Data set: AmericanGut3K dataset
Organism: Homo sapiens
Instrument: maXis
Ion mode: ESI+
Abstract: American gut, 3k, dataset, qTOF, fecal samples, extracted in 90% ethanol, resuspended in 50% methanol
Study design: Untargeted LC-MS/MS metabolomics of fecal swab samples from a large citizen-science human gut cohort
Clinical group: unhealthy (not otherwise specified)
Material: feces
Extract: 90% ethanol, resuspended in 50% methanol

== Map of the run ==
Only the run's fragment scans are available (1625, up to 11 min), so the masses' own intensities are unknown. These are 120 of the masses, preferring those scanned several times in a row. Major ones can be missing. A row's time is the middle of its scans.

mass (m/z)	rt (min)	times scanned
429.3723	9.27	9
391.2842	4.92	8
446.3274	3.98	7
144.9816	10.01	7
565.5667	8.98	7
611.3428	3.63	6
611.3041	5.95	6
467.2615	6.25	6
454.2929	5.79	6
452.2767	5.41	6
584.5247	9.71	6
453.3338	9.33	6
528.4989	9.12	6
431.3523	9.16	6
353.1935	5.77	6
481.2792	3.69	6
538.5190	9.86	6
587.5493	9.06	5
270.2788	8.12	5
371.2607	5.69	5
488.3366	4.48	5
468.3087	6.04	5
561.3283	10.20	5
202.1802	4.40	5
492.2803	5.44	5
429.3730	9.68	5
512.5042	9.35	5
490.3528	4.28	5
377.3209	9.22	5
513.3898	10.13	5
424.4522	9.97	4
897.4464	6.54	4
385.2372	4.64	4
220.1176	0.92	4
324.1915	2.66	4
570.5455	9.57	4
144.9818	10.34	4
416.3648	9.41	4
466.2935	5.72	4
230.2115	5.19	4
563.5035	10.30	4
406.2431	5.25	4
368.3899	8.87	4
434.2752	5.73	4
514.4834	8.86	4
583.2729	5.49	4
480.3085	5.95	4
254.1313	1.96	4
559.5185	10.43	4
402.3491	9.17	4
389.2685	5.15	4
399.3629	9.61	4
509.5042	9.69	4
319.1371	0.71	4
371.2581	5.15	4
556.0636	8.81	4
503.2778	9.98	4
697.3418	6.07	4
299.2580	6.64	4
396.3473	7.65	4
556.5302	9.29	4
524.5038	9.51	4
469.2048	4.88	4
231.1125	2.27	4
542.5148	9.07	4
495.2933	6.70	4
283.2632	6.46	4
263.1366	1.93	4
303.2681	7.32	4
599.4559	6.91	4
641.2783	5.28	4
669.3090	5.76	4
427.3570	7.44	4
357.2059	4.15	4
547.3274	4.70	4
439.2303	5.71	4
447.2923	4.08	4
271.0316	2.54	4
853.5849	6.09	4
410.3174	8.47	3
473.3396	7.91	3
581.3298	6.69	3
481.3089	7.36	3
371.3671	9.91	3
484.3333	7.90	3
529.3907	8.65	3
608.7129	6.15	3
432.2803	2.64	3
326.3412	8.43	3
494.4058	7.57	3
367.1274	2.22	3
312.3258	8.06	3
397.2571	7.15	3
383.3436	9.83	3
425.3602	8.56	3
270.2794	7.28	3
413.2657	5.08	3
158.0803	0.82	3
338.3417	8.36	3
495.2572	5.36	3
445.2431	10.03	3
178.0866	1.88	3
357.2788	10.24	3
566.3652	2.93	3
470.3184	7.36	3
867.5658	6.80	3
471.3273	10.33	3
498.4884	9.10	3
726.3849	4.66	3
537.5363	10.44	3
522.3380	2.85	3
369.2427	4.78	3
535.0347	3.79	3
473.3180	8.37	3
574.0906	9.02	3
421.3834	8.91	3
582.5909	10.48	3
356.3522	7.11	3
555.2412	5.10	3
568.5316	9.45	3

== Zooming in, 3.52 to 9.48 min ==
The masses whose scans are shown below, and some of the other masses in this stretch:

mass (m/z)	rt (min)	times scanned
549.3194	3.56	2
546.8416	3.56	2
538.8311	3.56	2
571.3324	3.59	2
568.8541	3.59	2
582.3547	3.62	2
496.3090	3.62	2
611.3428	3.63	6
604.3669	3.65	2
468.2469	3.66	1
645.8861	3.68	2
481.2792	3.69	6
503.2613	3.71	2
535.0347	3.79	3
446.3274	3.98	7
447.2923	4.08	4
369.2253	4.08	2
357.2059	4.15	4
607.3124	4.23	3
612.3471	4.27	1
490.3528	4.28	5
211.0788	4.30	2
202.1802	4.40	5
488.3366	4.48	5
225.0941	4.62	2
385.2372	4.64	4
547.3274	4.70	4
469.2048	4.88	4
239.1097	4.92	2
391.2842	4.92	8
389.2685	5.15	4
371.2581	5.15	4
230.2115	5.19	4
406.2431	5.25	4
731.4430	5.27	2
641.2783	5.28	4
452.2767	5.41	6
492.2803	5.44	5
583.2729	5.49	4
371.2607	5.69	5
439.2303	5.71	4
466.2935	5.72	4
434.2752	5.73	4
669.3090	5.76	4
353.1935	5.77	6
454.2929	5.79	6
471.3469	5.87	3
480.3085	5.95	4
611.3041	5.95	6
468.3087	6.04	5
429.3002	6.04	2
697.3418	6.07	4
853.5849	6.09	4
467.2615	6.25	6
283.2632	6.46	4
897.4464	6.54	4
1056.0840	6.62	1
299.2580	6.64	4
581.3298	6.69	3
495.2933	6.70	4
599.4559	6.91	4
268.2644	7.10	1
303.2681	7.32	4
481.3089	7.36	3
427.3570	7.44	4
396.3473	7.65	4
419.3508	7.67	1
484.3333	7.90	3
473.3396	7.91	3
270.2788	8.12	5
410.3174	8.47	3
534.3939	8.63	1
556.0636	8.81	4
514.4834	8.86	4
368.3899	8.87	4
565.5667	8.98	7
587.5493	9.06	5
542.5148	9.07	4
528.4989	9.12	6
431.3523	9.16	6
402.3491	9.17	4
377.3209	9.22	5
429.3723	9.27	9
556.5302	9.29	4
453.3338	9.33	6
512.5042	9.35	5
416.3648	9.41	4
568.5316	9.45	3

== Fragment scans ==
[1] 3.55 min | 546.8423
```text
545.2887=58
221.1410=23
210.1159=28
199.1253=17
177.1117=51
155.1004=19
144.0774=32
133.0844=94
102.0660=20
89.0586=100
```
By mass alone: 89.0586 C4H9O2+. Often a marker: 89.0586 (polyethylene glycol unit); isomers are possible. Formula: undetermined. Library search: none.

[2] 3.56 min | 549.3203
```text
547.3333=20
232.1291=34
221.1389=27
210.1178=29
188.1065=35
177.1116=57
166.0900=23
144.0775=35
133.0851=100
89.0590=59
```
By mass alone: 89.0590 C4H9O2+. Often a marker: 89.0590 (polyethylene glycol unit); isomers are possible. Candidate ion formulas, none certain: C26H49N2O8S+ 0.10. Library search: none.

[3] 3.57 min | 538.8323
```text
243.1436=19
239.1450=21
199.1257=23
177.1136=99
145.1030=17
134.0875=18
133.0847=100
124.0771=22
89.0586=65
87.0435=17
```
By mass alone: 89.0586 C4H9O2+, 87.0435 C4H7O2+. Often a marker: 89.0586 (polyethylene glycol unit); isomers are possible. Formula: undetermined. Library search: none.

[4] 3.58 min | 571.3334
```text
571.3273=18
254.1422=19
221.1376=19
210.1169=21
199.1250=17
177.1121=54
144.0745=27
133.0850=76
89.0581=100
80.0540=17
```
Formula: undetermined. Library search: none.

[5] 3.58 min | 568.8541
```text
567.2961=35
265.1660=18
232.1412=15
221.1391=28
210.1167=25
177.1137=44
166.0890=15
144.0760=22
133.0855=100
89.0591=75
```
By mass alone: 144.0760 C5H10N3O2+, 89.0591 C4H9O2+. Often a marker: 89.0591 (polyethylene glycol unit); isomers are possible. Formula: undetermined. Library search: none.

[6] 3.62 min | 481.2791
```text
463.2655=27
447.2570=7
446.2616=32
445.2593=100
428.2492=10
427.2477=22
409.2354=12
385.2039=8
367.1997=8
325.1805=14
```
Tentative composition C26H41O8+. (p = 0.64).
Assigned peaks:
  409.2354 C26H33O4+
  427.2477 C26H35O5+ (3 H2O lost)
  445.2593 C26H37O6+ (2 H2O lost)
  463.2655 C26H39O7+ (H2O lost)

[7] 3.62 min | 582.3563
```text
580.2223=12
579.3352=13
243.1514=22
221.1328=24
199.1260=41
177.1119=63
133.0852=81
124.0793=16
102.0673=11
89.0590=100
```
Tentative composition C38H48NO4+. This ion alone may not settle the call. (p = 0.65).
Assigned peaks:
  221.1328 C17H17+

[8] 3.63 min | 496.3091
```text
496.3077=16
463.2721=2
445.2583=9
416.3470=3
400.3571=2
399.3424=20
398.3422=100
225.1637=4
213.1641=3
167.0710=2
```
Tentative composition C27H46NO5S+. (p = 0.52).
Assigned peaks:
  398.3422 C27H44NO+ (H2O4S lost)
  496.3077 C27H46NO5S+ (precursor)

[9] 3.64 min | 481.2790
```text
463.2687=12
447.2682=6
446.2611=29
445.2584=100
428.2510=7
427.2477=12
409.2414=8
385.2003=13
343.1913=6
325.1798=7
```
Tentative composition C26H41O8+. (p = 0.64).
Assigned peaks:
  385.2003 C23H29O5+
  427.2477 C26H35O5+ (3 H2O lost)
  445.2584 C26H37O6+ (2 H2O lost)
  463.2687 C26H39O7+ (H2O lost)

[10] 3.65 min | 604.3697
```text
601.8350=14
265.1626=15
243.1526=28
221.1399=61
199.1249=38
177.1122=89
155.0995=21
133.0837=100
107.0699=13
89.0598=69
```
Tentative composition C30H54NO11+. A better scan would help confirm this. (p = 0.89).
Assigned peaks:
  89.0598 C4H9O2+
  107.0699 C4H11O3+
  177.1122 C8H17O4+
  221.1399 C13H19NO2+•
  265.1626 C12H25O6+

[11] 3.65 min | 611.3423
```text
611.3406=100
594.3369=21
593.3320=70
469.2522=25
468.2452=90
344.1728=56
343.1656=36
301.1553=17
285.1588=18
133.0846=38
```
C33H47N4O7+; most likely C33H46N4O7 as [M+H]+. No structure assigned. (p = 0.89). Class: Tetrapyrroles and derivatives.
Assigned peaks:
  285.1588 C17H21N2O2+
  301.1553 C17H21N2O3+
  343.1656 C19H23N2O4+
  593.3320 C33H45N4O6+ (H2O lost)
  611.3406 C33H47N4O7+ (precursor)

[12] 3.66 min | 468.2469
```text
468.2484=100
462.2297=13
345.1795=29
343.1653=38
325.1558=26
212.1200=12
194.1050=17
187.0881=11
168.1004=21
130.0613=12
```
Formula: undetermined. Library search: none.

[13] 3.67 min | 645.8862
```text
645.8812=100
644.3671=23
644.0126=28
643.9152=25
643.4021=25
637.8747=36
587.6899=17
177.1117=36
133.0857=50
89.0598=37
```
By mass alone: 89.0598 C4H9O2+. Often a marker: 89.0598 (polyethylene glycol unit); isomers are possible. Formula: undetermined. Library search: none.

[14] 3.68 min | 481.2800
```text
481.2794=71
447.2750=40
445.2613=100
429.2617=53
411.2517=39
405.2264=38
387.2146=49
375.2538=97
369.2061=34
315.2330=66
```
C26H41O8+; most likely C26H40O8 as [M+H]+. No structure assigned. (p = 0.77).
Assigned peaks:
  315.2330 C21H31O2+
  369.2061 C23H29O4+
  375.2538 C23H35O4+
  387.2146 C23H31O5+
  405.2264 C23H33O6+ (C3H8O2 lost)
  481.2794 C26H41O8+ (precursor)

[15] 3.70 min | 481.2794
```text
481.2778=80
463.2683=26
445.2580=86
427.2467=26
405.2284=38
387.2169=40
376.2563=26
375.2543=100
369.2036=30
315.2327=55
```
C26H41O8+; most likely C26H40O8 as [M+H]+. No structure assigned. (p = 0.79).
Assigned peaks:
  315.2327 C21H31O2+
  369.2036 C23H29O4+
  375.2543 C23H35O4+
  387.2169 C23H31O5+
  405.2284 C23H33O6+ (C3H8O2 lost)
  427.2467 C26H35O5+ (3 H2O lost)
  445.2580 C26H37O6+ (2 H2O lost)
  463.2683 C26H39O7+ (H2O lost)
  481.2778 C26H41O8+ (precursor)

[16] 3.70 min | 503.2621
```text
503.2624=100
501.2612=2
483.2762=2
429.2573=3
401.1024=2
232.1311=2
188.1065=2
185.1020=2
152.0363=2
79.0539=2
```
Elutes with scan 14, and together they fit one molecule, C26H40O8, as [M+H]+ there and [M+Na]+ here. The ion is then C26H40NaO8+.

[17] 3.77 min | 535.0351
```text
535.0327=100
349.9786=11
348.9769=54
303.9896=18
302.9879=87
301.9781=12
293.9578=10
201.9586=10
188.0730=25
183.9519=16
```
Candidate ion formulas, none certain: C14H21N2O16P2+ 0.11. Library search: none.

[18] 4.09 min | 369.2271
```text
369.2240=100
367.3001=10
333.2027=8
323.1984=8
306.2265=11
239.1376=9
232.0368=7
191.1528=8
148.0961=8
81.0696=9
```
Tentative composition C18H34NaO6+. This ion alone may not settle the call.

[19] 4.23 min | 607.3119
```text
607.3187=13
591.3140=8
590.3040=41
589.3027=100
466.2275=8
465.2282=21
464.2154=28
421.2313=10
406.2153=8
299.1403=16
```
C33H43N4O7+; most likely C33H42N4O7 as [M+H]+. No structure assigned. (p = 0.94). Class: Tetrapyrroles and derivatives.
Assigned peaks:
  421.2313 C22H33N2O6+
  464.2154 C26H30N3O5+
  465.2282 C28H33O6+
  589.3027 C33H41N4O6+ (H2O lost)

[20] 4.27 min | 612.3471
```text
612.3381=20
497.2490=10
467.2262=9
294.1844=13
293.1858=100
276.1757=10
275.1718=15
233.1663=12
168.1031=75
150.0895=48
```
Tentative composition C33H47N4O7+. The selected precursor is its M+1 isotope peak. (p = 0.70)

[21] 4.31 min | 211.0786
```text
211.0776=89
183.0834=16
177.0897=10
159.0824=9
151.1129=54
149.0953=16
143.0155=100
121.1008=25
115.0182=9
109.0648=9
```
C11H15O2S+; most likely C11H14O2S as [M+H]+. No structure assigned. (p = 0.94).
Structure candidates for C11H14O2S [M+H]+, most likely first:
  0.41 Lopac-T-9567, C=CC(C)=CC1(C)SC(=O)C(C)=C1O
  0.11 CC=CC(C)=CC1(C)SC(=O)C=C1O
  0.04 CCC=CC=CC1(C)SC(=O)C=C1O
  0.04 C=CC(C)=CC1SC(=O)C(CC)=C1O
  0.40 other
Assigned peaks:
  109.0648 C7H9O+
  121.1008 C9H13+ (C2H2O2S lost)
  143.0155 C6H7O2S+ (C5H8 lost)
  149.0953 C10H13O+ (CH2OS lost)
  177.0897 C11H13O2+ (H2S lost)
  183.0834 C10H15OS+ (CO lost)
  211.0776 C11H15O2S+ (precursor)

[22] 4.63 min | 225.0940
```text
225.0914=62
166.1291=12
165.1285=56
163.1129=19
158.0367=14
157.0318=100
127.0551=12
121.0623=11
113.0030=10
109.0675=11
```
Neutral losses: C5H8 to 157.0318. Formula: undetermined. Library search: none.

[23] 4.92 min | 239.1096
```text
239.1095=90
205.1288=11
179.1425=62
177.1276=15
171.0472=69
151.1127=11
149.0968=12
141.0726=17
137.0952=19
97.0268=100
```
C13H19O2S+; most likely C13H18O2S as [M+H]+. No structure assigned. (p = 0.76).
Structure candidates for C13H18O2S [M+H]+, most likely first:
  0.32 Thiotetromycin, C=CC(C)=CC1(CC)SC(=O)C(CC)=C1O
  0.07 C=CC(C)=CC1(C)SC(=O)C(CCC)=C1O
  0.05 CC=CC(C)=CC1(C)SC(=O)C(CC)=C1O (in silico)
  0.56 other
Assigned peaks:
  137.0952 C9H13O+
  141.0726 C8H13S+ (C5H6O2 lost)
  149.0968 C10H13O+ (C3H6OS lost)
  171.0472 C8H11O2S+ (C5H8 lost)
  177.1276 C12H17O+ (CH2OS lost)
  179.1425 C12H19O+ (COS lost)
  239.1095 C13H19O2S+ (precursor)

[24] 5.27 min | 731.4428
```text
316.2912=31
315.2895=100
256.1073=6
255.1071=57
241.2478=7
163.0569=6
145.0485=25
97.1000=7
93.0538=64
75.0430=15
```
By mass alone: 97.1000 C7H13+, 93.0538 C3H9O3+, 75.0430 C3H7O2+. Formula: undetermined. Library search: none.

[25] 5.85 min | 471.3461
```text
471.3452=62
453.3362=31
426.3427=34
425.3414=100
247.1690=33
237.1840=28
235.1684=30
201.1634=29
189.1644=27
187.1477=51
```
Ion formula C30H47O4+; adduct and structure open. (p = 1.00).
Structure candidates for C30H46O4 [M+H]+, most likely first:
  0.09 Gypsogenin, CC1(C)CCC2(C(=O)O)CCC3(C)C(=CCC4C5(C)CCC(O)C(C)(C=O)C5CCC43C)C2C1
  0.04 C=C(C)C1CCC2(C)C(CC=C3C4C(C)C(C)CCC4(C(=O)O)CCC32C)C1(C)CCC(=O)O
  0.03 Koetjapic acid, C=C(C)C1CCC2(C)C(CC=C3C4CC(C)(C(=O)O)CCC4(C)CCC32C)C1(C)CCC(=O)O
  0.84 other
Assigned peaks:
  187.1477 C14H19+
  189.1644 C14H21+
  201.1634 C15H21+
  235.1684 C15H23O2+
  237.1840 C15H25O2+
  247.1690 C16H23O2+
  425.3414 C29H45O2+ (CH2O2 lost)
  453.3362 C30H45O3+ (H2O lost)
  471.3452 C30H47O4+ (precursor)

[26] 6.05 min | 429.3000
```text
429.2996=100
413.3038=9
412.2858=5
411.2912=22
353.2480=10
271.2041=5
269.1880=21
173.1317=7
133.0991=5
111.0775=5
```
Ion formula C27H41O4+; adduct and structure open. (p = 0.98).
Assigned peaks:
  173.1317 C13H17+
  269.1880 C19H25O+
  271.2041 C19H27O+
  353.2480 C24H33O2+ (C3H8O2 lost)
  411.2912 C27H39O3+ (H2O lost)
  429.2996 C27H41O4+ (precursor)

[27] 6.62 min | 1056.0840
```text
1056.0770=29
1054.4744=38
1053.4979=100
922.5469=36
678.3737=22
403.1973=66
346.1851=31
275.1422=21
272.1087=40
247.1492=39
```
Formula: undetermined. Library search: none.

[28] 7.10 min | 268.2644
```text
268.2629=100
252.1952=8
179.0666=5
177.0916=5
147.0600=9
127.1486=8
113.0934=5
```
Tentative composition C17H34NO+. A better scan would help confirm this.

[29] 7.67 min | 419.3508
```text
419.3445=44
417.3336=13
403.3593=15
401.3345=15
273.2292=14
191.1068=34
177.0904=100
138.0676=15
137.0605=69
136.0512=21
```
C27H47O3+; most likely C27H46O3 as [M+H]+. No structure assigned. (p = 0.92).
Structure candidates for C27H46O3 [M+H]+, most likely first:
  0.42 Cc1cc(O)cc2c1OC(C)(CCCC(C)CCCC(C)CCCC(C)CO)CC2
  0.58 other
Assigned peaks:
  136.0512 C8H8O2+•
  138.0676 C8H10O2+•
  177.0904 C11H13O2+
  191.1068 C12H15O2+

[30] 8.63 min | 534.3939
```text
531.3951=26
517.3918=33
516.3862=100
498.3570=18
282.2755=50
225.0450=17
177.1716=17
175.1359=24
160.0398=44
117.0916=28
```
By mass alone: 117.0916 C6H13O2+. Formula: undetermined. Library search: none.

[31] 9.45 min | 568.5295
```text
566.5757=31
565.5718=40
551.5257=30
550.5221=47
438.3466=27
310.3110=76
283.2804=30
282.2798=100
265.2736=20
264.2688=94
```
C35H70NO4+; most likely C35H69NO4 as [M+H]+. No structure assigned. (p = 0.96).
Assigned peaks:
  264.2688 C18H34N+
  282.2798 C18H36NO+
  310.3110 C20H40NO+

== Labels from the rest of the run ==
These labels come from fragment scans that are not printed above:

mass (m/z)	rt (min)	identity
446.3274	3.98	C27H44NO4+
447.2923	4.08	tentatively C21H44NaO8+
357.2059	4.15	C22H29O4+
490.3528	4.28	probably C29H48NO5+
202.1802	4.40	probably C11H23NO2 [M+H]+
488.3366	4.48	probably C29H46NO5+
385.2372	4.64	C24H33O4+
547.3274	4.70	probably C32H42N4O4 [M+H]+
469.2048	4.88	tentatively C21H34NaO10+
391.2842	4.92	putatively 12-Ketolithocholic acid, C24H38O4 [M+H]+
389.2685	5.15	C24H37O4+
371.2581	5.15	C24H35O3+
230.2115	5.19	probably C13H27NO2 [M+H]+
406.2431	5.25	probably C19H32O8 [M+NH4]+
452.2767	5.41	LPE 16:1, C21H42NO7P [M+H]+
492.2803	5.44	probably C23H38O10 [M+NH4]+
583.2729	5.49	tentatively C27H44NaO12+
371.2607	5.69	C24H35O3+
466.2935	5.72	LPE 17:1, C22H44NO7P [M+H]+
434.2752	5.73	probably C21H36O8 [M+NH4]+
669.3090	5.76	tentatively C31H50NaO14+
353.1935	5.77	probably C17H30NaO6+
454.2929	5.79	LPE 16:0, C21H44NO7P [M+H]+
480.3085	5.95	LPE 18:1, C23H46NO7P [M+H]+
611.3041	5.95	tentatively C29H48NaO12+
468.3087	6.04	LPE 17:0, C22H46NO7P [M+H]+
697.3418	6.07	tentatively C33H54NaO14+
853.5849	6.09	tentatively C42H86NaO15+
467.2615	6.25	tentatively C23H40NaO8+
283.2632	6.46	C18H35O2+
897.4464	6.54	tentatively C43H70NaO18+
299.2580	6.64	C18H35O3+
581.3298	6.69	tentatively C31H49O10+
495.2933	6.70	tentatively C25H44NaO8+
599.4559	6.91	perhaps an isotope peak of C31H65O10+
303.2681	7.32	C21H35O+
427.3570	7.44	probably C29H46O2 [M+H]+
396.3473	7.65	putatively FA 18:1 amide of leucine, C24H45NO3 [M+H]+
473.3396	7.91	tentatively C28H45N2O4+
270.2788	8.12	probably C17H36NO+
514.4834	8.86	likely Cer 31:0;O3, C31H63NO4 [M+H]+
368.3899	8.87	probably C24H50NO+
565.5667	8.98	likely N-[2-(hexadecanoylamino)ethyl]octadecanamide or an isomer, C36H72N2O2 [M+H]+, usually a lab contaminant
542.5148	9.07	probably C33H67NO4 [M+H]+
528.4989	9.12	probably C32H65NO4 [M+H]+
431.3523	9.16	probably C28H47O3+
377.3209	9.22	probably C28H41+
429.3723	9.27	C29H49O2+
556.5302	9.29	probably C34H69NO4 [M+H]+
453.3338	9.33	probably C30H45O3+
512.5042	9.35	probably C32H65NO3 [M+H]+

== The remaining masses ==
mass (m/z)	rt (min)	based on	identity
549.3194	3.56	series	likely an ethoxylated polymer, in a series 44.026 Da apart in neutral mass
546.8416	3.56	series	likely an ethoxylated polymer, in a series 44.026 Da apart in neutral mass
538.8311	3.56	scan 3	unlabelled
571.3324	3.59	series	likely an ethoxylated polymer, in a series 44.026 Da apart in neutral mass
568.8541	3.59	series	likely an ethoxylated polymer, in a series 44.026 Da apart in neutral mass
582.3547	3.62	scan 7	tentatively C38H48NO4+, in a PEG-type series, so probably a contaminant
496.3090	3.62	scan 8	tentatively C27H46NO5S+
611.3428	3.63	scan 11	probably C33H46N4O7 [M+H]+
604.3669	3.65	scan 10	tentatively C30H54NO11+, in a PEG-type series, so probably a contaminant
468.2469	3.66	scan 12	unlabelled
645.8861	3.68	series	likely an ethoxylated polymer, in a series 44.026 Da apart in neutral mass
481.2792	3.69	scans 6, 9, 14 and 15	probably C26H40O8 [M+H]+
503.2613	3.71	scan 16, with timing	probably [M+Na]+ of the molecule that gives 481.2792 (C26H40O8)
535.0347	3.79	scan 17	unlabelled
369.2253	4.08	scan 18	tentatively C18H34NaO6+
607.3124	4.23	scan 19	probably C33H42N4O7 [M+H]+
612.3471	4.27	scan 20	perhaps an isotope peak of C33H47N4O7+
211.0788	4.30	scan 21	probably C11H14O2S [M+H]+
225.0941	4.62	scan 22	unlabelled
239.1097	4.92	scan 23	probably C13H18O2S [M+H]+
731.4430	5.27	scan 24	unlabelled
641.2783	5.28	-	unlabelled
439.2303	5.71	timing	probably [M+Na]+ of the molecule that gives 434.2752 (C21H36O8)
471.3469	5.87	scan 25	C30H47O4+
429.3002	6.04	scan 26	C27H41O4+
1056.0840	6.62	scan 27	unlabelled
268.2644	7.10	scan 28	tentatively C17H34NO+
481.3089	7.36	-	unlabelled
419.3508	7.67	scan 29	probably C27H46O3 [M+H]+
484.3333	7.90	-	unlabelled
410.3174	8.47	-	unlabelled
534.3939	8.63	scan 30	unlabelled
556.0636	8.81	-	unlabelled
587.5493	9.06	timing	probably [M+Na]+ of the molecule that gives 565.5667 (likely N-[2-(hexadecanoylamino)ethyl]octadecanamide or an isomer), usually a lab contaminant
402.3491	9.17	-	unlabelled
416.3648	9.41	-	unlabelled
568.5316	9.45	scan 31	probably C35H69NO4 [M+H]+

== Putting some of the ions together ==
- At 3.69 min, 2 masses probably come from one molecule, C26H40O8: 481.2792 [M+H]+ and 503.2613 [M+Na]+.
- At 5.73 min, 2 masses probably come from one molecule, C21H36O8: 434.2752 [M+NH4]+ and 439.2303 [M+Na]+.
- At 8.98 min, 2 masses probably come from one molecule, likely N-[2-(hexadecanoylamino)ethyl]octadecanamide or an isomer (C36H72N2O2), usually a lab contaminant: 565.5667 [M+H]+ and 587.5493 [M+Na]+.